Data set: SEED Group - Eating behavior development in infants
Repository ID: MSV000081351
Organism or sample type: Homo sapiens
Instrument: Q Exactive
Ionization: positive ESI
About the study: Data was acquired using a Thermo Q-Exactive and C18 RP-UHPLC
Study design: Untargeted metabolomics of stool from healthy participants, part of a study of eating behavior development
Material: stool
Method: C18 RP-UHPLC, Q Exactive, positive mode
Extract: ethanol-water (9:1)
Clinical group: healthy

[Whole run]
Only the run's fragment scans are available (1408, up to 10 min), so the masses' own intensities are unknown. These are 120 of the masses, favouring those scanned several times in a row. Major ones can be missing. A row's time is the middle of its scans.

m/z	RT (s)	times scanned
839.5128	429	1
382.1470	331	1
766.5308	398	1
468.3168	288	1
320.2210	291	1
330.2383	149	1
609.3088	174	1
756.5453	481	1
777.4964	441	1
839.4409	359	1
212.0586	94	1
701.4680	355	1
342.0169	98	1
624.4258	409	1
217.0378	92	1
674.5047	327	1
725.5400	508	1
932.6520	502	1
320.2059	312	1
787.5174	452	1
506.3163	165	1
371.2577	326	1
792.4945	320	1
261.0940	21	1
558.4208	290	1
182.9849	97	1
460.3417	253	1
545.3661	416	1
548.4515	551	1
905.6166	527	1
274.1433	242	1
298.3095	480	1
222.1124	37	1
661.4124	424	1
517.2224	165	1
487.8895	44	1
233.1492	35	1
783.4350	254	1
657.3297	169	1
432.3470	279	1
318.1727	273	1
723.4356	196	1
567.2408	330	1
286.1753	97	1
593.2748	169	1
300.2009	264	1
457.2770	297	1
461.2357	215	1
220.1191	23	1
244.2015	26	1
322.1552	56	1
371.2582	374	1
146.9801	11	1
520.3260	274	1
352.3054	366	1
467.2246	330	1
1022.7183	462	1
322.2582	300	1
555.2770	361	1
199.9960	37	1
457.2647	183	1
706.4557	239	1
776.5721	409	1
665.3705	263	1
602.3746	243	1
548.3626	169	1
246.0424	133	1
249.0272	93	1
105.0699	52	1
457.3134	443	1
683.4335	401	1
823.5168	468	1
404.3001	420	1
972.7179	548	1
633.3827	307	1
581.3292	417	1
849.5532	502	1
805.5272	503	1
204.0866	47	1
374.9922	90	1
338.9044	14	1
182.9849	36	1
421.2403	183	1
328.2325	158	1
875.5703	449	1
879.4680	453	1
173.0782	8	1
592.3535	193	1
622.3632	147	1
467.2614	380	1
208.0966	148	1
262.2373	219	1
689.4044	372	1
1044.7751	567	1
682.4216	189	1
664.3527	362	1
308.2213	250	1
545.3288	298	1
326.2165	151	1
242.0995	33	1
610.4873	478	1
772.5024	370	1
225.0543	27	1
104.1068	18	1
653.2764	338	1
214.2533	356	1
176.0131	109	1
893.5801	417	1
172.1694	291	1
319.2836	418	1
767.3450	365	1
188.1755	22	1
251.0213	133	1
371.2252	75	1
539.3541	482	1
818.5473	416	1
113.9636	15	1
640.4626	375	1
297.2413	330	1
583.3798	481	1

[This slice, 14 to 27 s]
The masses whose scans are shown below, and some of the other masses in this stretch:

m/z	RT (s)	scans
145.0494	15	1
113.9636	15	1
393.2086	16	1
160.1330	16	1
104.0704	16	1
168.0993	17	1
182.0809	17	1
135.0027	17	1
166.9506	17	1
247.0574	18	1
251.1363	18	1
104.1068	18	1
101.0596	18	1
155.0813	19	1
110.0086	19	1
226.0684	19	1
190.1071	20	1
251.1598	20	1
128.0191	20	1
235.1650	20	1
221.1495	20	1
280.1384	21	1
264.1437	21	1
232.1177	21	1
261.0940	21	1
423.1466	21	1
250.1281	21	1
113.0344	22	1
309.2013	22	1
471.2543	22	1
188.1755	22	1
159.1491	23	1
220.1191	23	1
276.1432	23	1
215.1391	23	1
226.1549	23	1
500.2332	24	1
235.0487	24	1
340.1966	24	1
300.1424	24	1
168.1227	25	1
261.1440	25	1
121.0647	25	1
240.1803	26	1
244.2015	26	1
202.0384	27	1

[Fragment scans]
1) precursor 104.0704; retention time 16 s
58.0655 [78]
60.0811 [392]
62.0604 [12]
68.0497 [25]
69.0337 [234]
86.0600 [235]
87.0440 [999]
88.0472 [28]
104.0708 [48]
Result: [M+H]+ of gamma-Aminobutyric acid (C4H9NO2); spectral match. OC(=O)CCCN. Compound class: Carboxylic acids and derivatives.
Assigned peaks:
60.0811 C3H10N+ loss of CO2
68.0497 C4H6N+ loss of 2 H2O
69.0337 C4H5O+ loss of H2O + NH3
86.0600 C4H8NO+ loss of H2O
87.0440 C4H7O2+ loss of NH3
104.0708 precursor

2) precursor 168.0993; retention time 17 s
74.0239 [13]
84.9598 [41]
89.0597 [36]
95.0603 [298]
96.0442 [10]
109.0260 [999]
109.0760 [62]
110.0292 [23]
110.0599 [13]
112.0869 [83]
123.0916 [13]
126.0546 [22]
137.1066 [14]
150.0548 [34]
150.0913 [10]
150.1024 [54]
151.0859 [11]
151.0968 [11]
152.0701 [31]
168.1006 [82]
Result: The ion is C7H15NNaO2+. Estimated probability 0.99.
Assigned peaks:
109.0260 C4H6NaO2+ loss of C3H9N
168.1006 precursor
Candidates, with the chance of each:
Deoxycarnitine, C[N+](C)(C)CCCC(=O)O as [M+Na]+ 0.47
4-(propan-2-ylamino)butanoic acid, CC(C)NCCCC(=O)O as [M+Na]+ 0.08
something else 0.45

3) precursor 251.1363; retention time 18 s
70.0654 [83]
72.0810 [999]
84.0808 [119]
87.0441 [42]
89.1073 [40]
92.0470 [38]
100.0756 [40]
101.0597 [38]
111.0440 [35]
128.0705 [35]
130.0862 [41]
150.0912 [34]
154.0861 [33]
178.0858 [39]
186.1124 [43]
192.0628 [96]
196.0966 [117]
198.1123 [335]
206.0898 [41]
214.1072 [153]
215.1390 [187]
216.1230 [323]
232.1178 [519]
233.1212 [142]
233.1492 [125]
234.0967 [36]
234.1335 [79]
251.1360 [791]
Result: Tentative composition C11H20N2NaO3+. Estimated probability 0.63.
Assigned peaks:
70.0654 C4H8N+
72.0810 C4H10N+
84.0808 C5H10N+
87.0441 C4H7O2+
89.1073 C4H13N2+
130.0862 C6H12NO2+
186.1124 C9H16NO3+ loss of C2H4NNa
192.0628 C8H11NNaO3+ loss of C3H9N
196.0966 C10H14NO3+
198.1123 C10H16NO3+ loss of CH4NNa
215.1390 C10H19N2O3+ loss of CHNa
251.1360 precursor

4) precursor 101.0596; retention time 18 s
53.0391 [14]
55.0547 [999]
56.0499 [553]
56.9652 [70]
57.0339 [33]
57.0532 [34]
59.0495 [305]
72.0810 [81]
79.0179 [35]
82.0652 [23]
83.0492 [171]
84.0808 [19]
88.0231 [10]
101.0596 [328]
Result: Likely formula C5H8O2 ([M+H]+, ion C5H9O2+). Estimated probability 0.98.
Assigned peaks:
55.0547 C4H7+ loss of CH2O2
59.0495 C3H7O+ loss of C2H2O
83.0492 C5H7O+ loss of H2O
101.0596 precursor
Candidates for C5H8O2 [M+H]+, with the chance of each:
5-valerolactone, O=C1CCCCO1 0.25
4-pentenoic acid, C=CCCC(=O)O 0.05
Gamma-Valerolactone, CC1CCC(=O)O1 0.05
Glutaraldehyde, O=CCCCC=O 0.03
something else 0.62

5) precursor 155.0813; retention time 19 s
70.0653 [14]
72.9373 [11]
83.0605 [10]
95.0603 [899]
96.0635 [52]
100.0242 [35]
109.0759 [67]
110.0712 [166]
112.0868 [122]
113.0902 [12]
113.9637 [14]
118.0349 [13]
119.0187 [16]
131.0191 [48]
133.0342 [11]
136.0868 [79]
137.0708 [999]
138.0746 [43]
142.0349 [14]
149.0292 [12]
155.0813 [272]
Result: Likely formula C7H10N2O2 ([M+H]+, ion C7H11N2O2+). Estimated probability 0.98.
Assigned peaks:
95.0603 C5H7N2+ loss of C2H4O2
109.0759 C6H9N2+ loss of CH2O2
137.0708 C7H9N2O+ loss of H2O
155.0813 precursor
Candidates for C7H10N2O2 [M+H]+, with the chance of each:
3-(1-methylimidazol-4-yl)propanoic acid, Cn1cnc(CCC(=O)O)c1 0.10
something else 0.90

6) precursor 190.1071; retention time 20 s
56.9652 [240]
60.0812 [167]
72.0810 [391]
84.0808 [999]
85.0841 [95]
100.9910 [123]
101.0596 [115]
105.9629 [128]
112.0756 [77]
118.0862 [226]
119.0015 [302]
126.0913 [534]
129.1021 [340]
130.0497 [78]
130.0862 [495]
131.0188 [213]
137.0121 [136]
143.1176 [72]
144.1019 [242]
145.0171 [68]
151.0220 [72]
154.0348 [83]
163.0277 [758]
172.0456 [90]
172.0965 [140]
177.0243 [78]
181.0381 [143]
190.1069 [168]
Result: The ion is C8H16NO4+. Estimated probability 1.00. Likely class: Carboxylic acids and derivatives.
Assigned peaks:
60.0812 C3H10N+
72.0810 C4H10N+
84.0808 C5H10N+
101.0596 C5H9O2+ loss of C3H7NO2
112.0756 C6H10NO+ loss of C2H6O3
118.0862 C5H12NO2+ loss of C3H4O2
126.0913 C7H12NO+ loss of CH2O2 + H2O
130.0497 C5H8NO3+ loss of C3H8O
130.0862 C6H12NO2+ loss of C2H4O2
144.1019 C7H14NO2+ loss of CH2O2
172.0965 C8H14NO3+ loss of H2O
190.1069 precursor

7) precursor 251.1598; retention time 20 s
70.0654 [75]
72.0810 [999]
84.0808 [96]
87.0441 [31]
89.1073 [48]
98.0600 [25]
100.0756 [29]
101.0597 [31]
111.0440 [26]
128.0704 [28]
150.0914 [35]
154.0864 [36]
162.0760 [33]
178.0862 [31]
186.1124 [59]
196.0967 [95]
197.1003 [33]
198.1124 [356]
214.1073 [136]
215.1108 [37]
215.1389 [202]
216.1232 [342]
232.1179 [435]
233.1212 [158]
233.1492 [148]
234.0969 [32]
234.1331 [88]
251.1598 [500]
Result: Likely formula C10H22N2O5 ([M+H]+, ion C10H23N2O5+). Estimated probability 0.96.
Assigned peaks:
70.0654 C4H8N+
72.0810 C4H10N+
84.0808 C5H10N+
89.1073 C4H13N2+
186.1124 C9H16NO3+
198.1124 C10H16NO3+ loss of 2 H2O + NH3
215.1389 C10H19N2O3+ loss of 2 H2O
216.1232 C10H18NO4+ loss of H2O + NH3
233.1492 C10H21N2O4+ loss of H2O
234.1331 C10H20NO5+ loss of NH3
251.1598 precursor

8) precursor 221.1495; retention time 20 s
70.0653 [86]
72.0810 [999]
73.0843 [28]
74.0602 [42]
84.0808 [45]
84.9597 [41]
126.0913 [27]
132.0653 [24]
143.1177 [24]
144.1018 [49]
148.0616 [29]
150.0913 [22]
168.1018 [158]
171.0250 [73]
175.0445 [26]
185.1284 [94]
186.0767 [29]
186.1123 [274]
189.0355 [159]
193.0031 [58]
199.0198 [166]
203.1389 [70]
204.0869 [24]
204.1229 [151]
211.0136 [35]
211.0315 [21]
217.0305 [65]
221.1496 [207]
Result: Likely formula C9H20N2O4 ([M+H]+, ion C9H21N2O4+). Estimated probability 0.98.
Assigned peaks:
70.0653 C4H8N+
72.0810 C4H10N+
74.0602 C3H8NO+
84.0808 C5H10N+
144.1018 C7H14NO2+ loss of C2H7NO2
168.1018 C9H14NO2+ loss of 2 H2O + NH3
185.1284 C9H17N2O2+ loss of 2 H2O
186.1123 C9H16NO3+ loss of H2O + NH3
203.1389 C9H19N2O3+ loss of H2O
204.1229 C9H18NO4+ loss of NH3
221.1496 precursor
Candidates for C9H20N2O4 [M+H]+, with the chance of each:
NCCCCNCC(=O)C(O)C(O)CO (in silico) 0.12
something else 0.88

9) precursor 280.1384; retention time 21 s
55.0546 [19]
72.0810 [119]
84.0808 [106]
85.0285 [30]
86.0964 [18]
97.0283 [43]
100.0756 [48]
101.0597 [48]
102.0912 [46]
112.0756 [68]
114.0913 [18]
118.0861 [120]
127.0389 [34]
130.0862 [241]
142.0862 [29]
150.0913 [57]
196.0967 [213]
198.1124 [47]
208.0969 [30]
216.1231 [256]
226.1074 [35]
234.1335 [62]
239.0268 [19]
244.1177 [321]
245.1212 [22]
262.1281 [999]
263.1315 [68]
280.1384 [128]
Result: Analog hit: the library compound | CC(CO)NC(C=O)C(O)C(O)C(O)CO | [M+H]+ | delta +42.0106 | +C2H2O. That gives C11H21NO7 ([M+H]+). The formula is firmer than the structure.
Assigned peaks:
84.0808 C5H10N+
85.0285 C4H5O2+
97.0283 C5H5O2+
100.0756 C5H10NO+
112.0756 C6H10NO+
114.0913 C6H12NO+
118.0861 C5H12NO2+
127.0389 C6H7O3+
130.0862 C6H12NO2+
142.0862 C7H12NO2+
196.0967 C10H14NO3+
198.1124 C10H16NO3+
208.0969 C11H14NO3+
216.1231 C10H18NO4+ loss of CH2O2 + H2O
226.1074 C11H16NO4+ loss of 3 H2O
244.1177 C11H18NO5+ loss of 2 H2O
262.1281 C11H20NO6+ loss of H2O
280.1384 precursor

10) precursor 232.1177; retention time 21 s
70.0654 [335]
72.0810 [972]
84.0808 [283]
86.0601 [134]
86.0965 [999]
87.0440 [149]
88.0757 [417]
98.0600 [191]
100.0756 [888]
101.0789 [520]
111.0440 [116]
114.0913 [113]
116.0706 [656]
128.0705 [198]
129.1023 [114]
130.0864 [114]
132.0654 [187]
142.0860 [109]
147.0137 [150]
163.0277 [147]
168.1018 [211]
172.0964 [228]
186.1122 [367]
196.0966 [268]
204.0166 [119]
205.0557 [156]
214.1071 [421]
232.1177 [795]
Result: The ion is C10H18NO5+. Estimated probability 1.00. Likely class: Carboxylic acids and derivatives.
Assigned peaks:
70.0654 C4H8N+
72.0810 C4H10N+
84.0808 C5H10N+
86.0601 C4H8NO+
86.0965 C5H12N+
87.0440 C4H7O2+
88.0757 C4H10NO+
98.0600 C5H8NO+
100.0756 C5H10NO+
111.0440 C6H7O2+
114.0913 C6H12NO+
116.0706 C5H10NO2+
128.0705 C6H10NO2+
130.0864 C6H12NO2+
132.0654 C5H10NO3+
142.0860 C7H12NO2+ loss of C3H6O3
168.1018 C9H14NO2+ loss of CH2O2 + H2O
172.0964 C8H14NO3+ loss of C2H4O2
186.1122 C9H16NO3+ loss of CH2O2
196.0966 C10H14NO3+ loss of 2 H2O
214.1071 C10H16NO4+ loss of H2O
232.1177 precursor

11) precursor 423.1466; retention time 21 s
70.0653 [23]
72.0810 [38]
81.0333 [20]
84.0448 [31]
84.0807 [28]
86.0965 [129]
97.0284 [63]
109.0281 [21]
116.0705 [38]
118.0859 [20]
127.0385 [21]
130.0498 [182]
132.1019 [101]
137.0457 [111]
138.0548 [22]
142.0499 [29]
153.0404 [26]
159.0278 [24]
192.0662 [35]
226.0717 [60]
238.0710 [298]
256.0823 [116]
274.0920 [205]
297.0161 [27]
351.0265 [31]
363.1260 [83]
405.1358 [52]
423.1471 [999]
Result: Losses from the precursor: H2O to 405.1358, C2H4O2 to 363.1260. Small ions: 142.0499 C6H8NO3+, 138.0548 C7H8NO2+, 137.0457 C5H5N4O+, 132.1019 C6H14NO2+, 130.0498 C5H8NO3+, 118.0859 C5H12NO2+, 116.0705 C5H10NO2+, 109.0281 C6H5O2+, 97.0284 C5H5O2+, 86.0965 C5H12N+, 84.0807 C5H10N+, 84.0448 C4H6NO+, 81.0333 C5H5O+, 72.0810 C4H10N+, 70.0653 C4H8N+. Possible markers: 86.0965 (leucine or isoleucine immonium).

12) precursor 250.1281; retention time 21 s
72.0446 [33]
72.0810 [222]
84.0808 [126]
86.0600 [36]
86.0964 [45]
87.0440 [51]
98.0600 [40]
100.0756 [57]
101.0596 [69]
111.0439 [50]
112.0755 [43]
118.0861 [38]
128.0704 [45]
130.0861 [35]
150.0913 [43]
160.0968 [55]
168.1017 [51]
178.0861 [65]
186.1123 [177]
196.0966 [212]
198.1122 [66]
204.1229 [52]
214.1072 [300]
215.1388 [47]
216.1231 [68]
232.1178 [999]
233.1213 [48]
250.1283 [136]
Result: Likely formula C10H19NO6 ([M+H]+, ion C10H20NO6+). Estimated probability 0.91.
Assigned peaks:
72.0810 C4H10N+
84.0808 C5H10N+
86.0964 C5H12N+
87.0440 C4H7O2+
98.0600 C5H8NO+
100.0756 C5H10NO+
101.0596 C5H9O2+
111.0439 C6H7O2+
112.0755 C6H10NO+
128.0704 C6H10NO2+
150.0913 C9H12NO+
160.0968 C7H14NO3+ loss of C3H6O3
168.1017 C9H14NO2+
178.0861 C10H12NO2+
186.1123 C9H16NO3+ loss of CH2O2 + H2O
196.0966 C10H14NO3+ loss of 3 H2O
204.1229 C9H18NO4+ loss of CH2O2
214.1072 C10H16NO4+ loss of 2 H2O
232.1178 C10H18NO5+ loss of H2O
250.1283 precursor
Candidates for C10H19NO6 [M+H]+, with the chance of each:
CC(C)C(NCC1(O)OCC(O)C1O)C(=O)O (in silico) 0.12
CC(C)C(NCC(=O)C(O)C(O)CO)C(=O)O 0.08
something else 0.80

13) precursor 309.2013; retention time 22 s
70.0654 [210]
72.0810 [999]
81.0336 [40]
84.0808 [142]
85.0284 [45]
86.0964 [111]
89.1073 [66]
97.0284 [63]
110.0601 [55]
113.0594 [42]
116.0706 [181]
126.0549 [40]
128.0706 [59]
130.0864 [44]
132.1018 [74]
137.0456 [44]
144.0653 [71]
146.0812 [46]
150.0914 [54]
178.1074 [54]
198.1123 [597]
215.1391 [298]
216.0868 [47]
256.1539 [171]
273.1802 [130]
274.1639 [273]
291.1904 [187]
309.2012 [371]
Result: Tentative composition C13H29N2O6+. Estimated probability 0.83.
Assigned peaks:
70.0654 C4H8N+
72.0810 C4H10N+
81.0336 C5H5O+
84.0808 C5H10N+
85.0284 C4H5O2+
86.0964 C5H12N+
89.1073 C4H13N2+
97.0284 C5H5O2+
110.0601 C6H8NO+
113.0594 C6H9O2+
116.0706 C5H10NO2+
128.0706 C6H10NO2+
130.0864 C6H12NO2+
132.1018 C6H14NO2+
144.0653 C6H10NO3+
146.0812 C6H12NO3+
150.0914 C9H12NO+
178.1074 C7H16NO4+
198.1123 C10H16NO3+
215.1391 C10H19N2O3+
256.1539 C13H22NO4+ loss of 2 H2O + NH3
273.1802 C13H25N2O4+ loss of 2 H2O
274.1639 C13H24NO5+ loss of H2O + NH3
291.1904 C13H27N2O5+ loss of H2O
309.2012 precursor

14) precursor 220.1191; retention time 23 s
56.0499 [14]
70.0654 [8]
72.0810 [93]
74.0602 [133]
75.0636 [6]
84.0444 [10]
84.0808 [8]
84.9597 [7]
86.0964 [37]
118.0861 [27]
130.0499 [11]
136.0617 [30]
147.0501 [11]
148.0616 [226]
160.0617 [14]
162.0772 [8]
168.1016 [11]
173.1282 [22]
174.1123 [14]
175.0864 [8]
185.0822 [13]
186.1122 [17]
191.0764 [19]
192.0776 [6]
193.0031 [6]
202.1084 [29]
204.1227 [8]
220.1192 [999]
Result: The ion is C10H14N5O+. Estimated probability 0.99.
Assigned peaks:
56.0499 C3H6N+
72.0810 C4H10N+
74.0602 C3H8NO+
84.0444 C4H6NO+
136.0617 C5H6N5+ loss of C5H8O
148.0616 C6H6N5+ loss of C4H8O
160.0617 C7H6N5+ loss of C3H8O
185.0822 C10H9N4+ loss of H2O + NH3
202.1084 C10H12N5+ loss of H2O
220.1192 precursor

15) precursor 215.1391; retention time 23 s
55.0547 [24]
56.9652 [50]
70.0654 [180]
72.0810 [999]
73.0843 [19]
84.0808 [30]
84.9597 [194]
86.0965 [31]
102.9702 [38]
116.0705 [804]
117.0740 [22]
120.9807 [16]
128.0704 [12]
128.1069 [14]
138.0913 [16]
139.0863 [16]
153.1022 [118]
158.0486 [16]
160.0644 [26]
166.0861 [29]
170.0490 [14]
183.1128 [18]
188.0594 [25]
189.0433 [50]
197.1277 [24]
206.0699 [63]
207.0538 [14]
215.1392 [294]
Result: Appears at about the same time as scan 7, and the two masses fit one molecule, C10H22N2O5, as [M+H]+ there and [M+H-2H2O]+ here. From this scan alone: Formula C10H18N2O3, ion [M+H]+. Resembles Valylproline (CC(C)C(N)C(=O)N1CCCC1C(=O)O) but not peak for peak; possibly an isomer. Class: Carboxylic acids and derivatives.
Assigned peaks:
55.0547 C4H7+
70.0654 C4H8N+
72.0810 C4H10N+
84.0808 C5H10N+
86.0965 C5H12N+
116.0705 C5H10NO2+ loss of C5H9NO
215.1392 precursor

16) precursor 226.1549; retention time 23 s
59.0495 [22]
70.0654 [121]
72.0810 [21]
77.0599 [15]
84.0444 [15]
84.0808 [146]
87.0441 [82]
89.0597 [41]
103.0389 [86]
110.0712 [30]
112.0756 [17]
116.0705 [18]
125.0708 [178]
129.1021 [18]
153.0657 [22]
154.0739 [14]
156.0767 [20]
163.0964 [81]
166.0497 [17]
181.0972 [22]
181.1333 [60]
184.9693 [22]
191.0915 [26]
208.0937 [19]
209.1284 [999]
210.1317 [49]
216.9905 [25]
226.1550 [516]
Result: The ion is C11H20N3O2+. Estimated probability 0.95. Likely class: Carboxylic acids and derivatives.
Assigned peaks:
70.0654 C4H8N+
84.0808 C5H10N+
87.0441 C4H7O2+
125.0708 C6H9N2O+
181.1333 C10H17N2O+ loss of CH3NO
209.1284 C11H17N2O2+ loss of NH3
226.1550 precursor

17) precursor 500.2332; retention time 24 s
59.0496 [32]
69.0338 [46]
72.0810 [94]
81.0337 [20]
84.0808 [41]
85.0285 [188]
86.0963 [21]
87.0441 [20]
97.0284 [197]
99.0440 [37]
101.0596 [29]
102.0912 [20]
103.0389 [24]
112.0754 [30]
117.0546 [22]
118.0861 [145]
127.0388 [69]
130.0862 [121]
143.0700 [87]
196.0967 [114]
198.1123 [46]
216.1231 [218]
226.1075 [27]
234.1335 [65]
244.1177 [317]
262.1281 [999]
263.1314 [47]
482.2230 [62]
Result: The ion is C20H38NO13+. Estimated probability 0.97.
Assigned peaks:
69.0338 C4H5O+
72.0810 C4H10N+
84.0808 C5H10N+
85.0285 C4H5O2+
97.0284 C5H5O2+
118.0861 C5H12NO2+
127.0388 C6H7O3+
130.0862 C6H12NO2+
143.0700 C7H11O3+
196.0967 C10H14NO3+
198.1123 C10H16NO3+
216.1231 C10H18NO4+
234.1335 C10H20NO5+
244.1177 C11H18NO5+
262.1281 C11H20NO6+
482.2230 C20H36NO12+ loss of H2O

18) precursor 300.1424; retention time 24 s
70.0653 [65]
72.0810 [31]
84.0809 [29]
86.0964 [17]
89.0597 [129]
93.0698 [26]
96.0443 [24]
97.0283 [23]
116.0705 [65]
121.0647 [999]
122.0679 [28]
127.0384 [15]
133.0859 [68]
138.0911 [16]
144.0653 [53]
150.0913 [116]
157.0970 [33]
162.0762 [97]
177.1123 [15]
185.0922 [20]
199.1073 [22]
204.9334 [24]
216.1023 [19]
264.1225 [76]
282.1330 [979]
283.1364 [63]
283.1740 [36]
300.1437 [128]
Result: Likely formula C14H21NO6 ([M+H]+, ion C14H22NO6+). Estimated probability 0.97.
Assigned peaks:
70.0653 C4H8N+
89.0597 C4H9O2+
116.0705 C5H10NO2+
121.0647 C8H9O+
144.0653 C6H10NO3+
150.0913 C9H12NO+
162.0762 C6H12NO4+
264.1225 C14H18NO4+ loss of 2 H2O
282.1330 C14H20NO5+ loss of H2O
300.1437 precursor
Candidates for C14H21NO6 [M+H]+, with the chance of each:
Oc1ccc(CCNCC2(O)OCC(O)C(O)C2O)cc1 (in silico) 0.06
OCC1OC(O)(CNCCc2ccc(O)cc2)C(O)C1O (in silico) 0.05
something else 0.89

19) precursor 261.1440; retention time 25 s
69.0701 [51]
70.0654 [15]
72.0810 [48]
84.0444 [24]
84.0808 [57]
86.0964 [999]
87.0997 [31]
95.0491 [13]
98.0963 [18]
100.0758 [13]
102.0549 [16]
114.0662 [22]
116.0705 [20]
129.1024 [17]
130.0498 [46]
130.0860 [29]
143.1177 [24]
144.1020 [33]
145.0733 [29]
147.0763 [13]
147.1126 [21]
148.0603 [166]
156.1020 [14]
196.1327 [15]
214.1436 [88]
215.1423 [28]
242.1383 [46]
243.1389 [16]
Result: Putatively Leu-Glu (C11H20N2O5, [M+H]+): CC(C)CC(N)C(=O)NC(CCC(=O)O)C(=O)O A positional isomer or stereoisomer could give the same spectrum.
Assigned peaks:
69.0701 C5H9+
70.0654 C4H8N+
72.0810 C4H10N+
84.0444 C4H6NO+
84.0808 C5H10N+
86.0964 C5H12N+
100.0758 C5H10NO+
102.0549 C4H8NO2+
116.0705 C5H10NO2+
129.1024 C6H13N2O+
130.0498 C5H8NO3+
130.0860 C6H12NO2+
143.1177 C7H15N2O+
147.0763 C5H11N2O3+
147.1126 C6H15N2O2+
148.0603 C5H10NO4+

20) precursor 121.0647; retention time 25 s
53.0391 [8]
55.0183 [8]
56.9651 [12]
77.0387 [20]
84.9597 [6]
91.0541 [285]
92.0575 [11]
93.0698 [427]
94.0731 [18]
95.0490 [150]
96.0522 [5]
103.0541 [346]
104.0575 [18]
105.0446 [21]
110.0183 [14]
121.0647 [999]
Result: The ion is C8H9O+. Estimated probability 1.00.
Assigned peaks:
77.0387 C6H5+ loss of C2H4O
91.0541 C7H7+ loss of CH2O
93.0698 C7H9+ loss of CO
95.0490 C6H7O+ loss of C2H2
103.0541 C8H7+ loss of H2O
121.0647 precursor

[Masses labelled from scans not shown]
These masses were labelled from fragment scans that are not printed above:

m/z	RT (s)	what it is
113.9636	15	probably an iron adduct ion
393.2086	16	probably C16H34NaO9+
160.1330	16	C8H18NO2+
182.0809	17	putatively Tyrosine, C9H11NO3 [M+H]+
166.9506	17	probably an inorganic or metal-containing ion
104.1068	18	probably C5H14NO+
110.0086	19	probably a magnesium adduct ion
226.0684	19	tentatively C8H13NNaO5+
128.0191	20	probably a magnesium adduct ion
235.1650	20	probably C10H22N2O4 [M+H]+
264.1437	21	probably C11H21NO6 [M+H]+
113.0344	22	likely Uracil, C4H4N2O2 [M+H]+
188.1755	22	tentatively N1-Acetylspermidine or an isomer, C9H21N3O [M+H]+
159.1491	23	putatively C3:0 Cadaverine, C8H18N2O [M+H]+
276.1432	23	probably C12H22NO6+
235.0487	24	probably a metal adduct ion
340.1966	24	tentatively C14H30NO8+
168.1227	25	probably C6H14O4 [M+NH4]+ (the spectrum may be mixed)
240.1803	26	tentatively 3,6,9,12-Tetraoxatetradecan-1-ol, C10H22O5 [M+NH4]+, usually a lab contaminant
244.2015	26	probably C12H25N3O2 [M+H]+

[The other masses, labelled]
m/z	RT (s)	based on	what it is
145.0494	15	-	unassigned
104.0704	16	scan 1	putatively gamma-Aminobutyric acid, C4H9NO2 [M+H]+
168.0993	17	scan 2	C7H15NNaO2+
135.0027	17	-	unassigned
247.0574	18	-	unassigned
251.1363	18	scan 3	tentatively C11H20N2NaO3+
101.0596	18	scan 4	probably C5H8O2 [M+H]+
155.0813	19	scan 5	probably C7H10N2O2 [M+H]+
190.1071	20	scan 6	C8H16NO4+
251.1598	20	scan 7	probably C10H22N2O5 [M+H]+
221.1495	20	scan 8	probably C9H20N2O4 [M+H]+
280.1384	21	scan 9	probably C11H21NO7 [M+H]+
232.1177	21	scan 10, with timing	probably [M+H-H2O]+ of the molecule that gives 250.1281 (C10H19NO6)
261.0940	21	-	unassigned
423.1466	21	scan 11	unassigned
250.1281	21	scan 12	probably C10H19NO6 [M+H]+
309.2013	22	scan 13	tentatively C13H29N2O6+
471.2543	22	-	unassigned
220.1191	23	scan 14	C10H14N5O+
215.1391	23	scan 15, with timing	tentatively Valylproline or an isomer, C10H18N2O3 [M+H]+, though it may just be [M+H-2H2O]+ of the molecule that gives 251.1598 (C10H22N2O5)
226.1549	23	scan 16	C11H20N3O2+
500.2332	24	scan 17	C20H38NO13+
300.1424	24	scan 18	probably C14H21NO6 [M+H]+
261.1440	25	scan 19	putatively Leu-Glu or an isomer, C11H20N2O5 [M+H]+
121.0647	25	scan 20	C8H9O+
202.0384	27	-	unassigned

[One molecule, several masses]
- At 21 s, 2 masses probably come from one molecule, C10H19NO6: 250.1281 [M+H]+ and 232.1177 [M+H-H2O]+.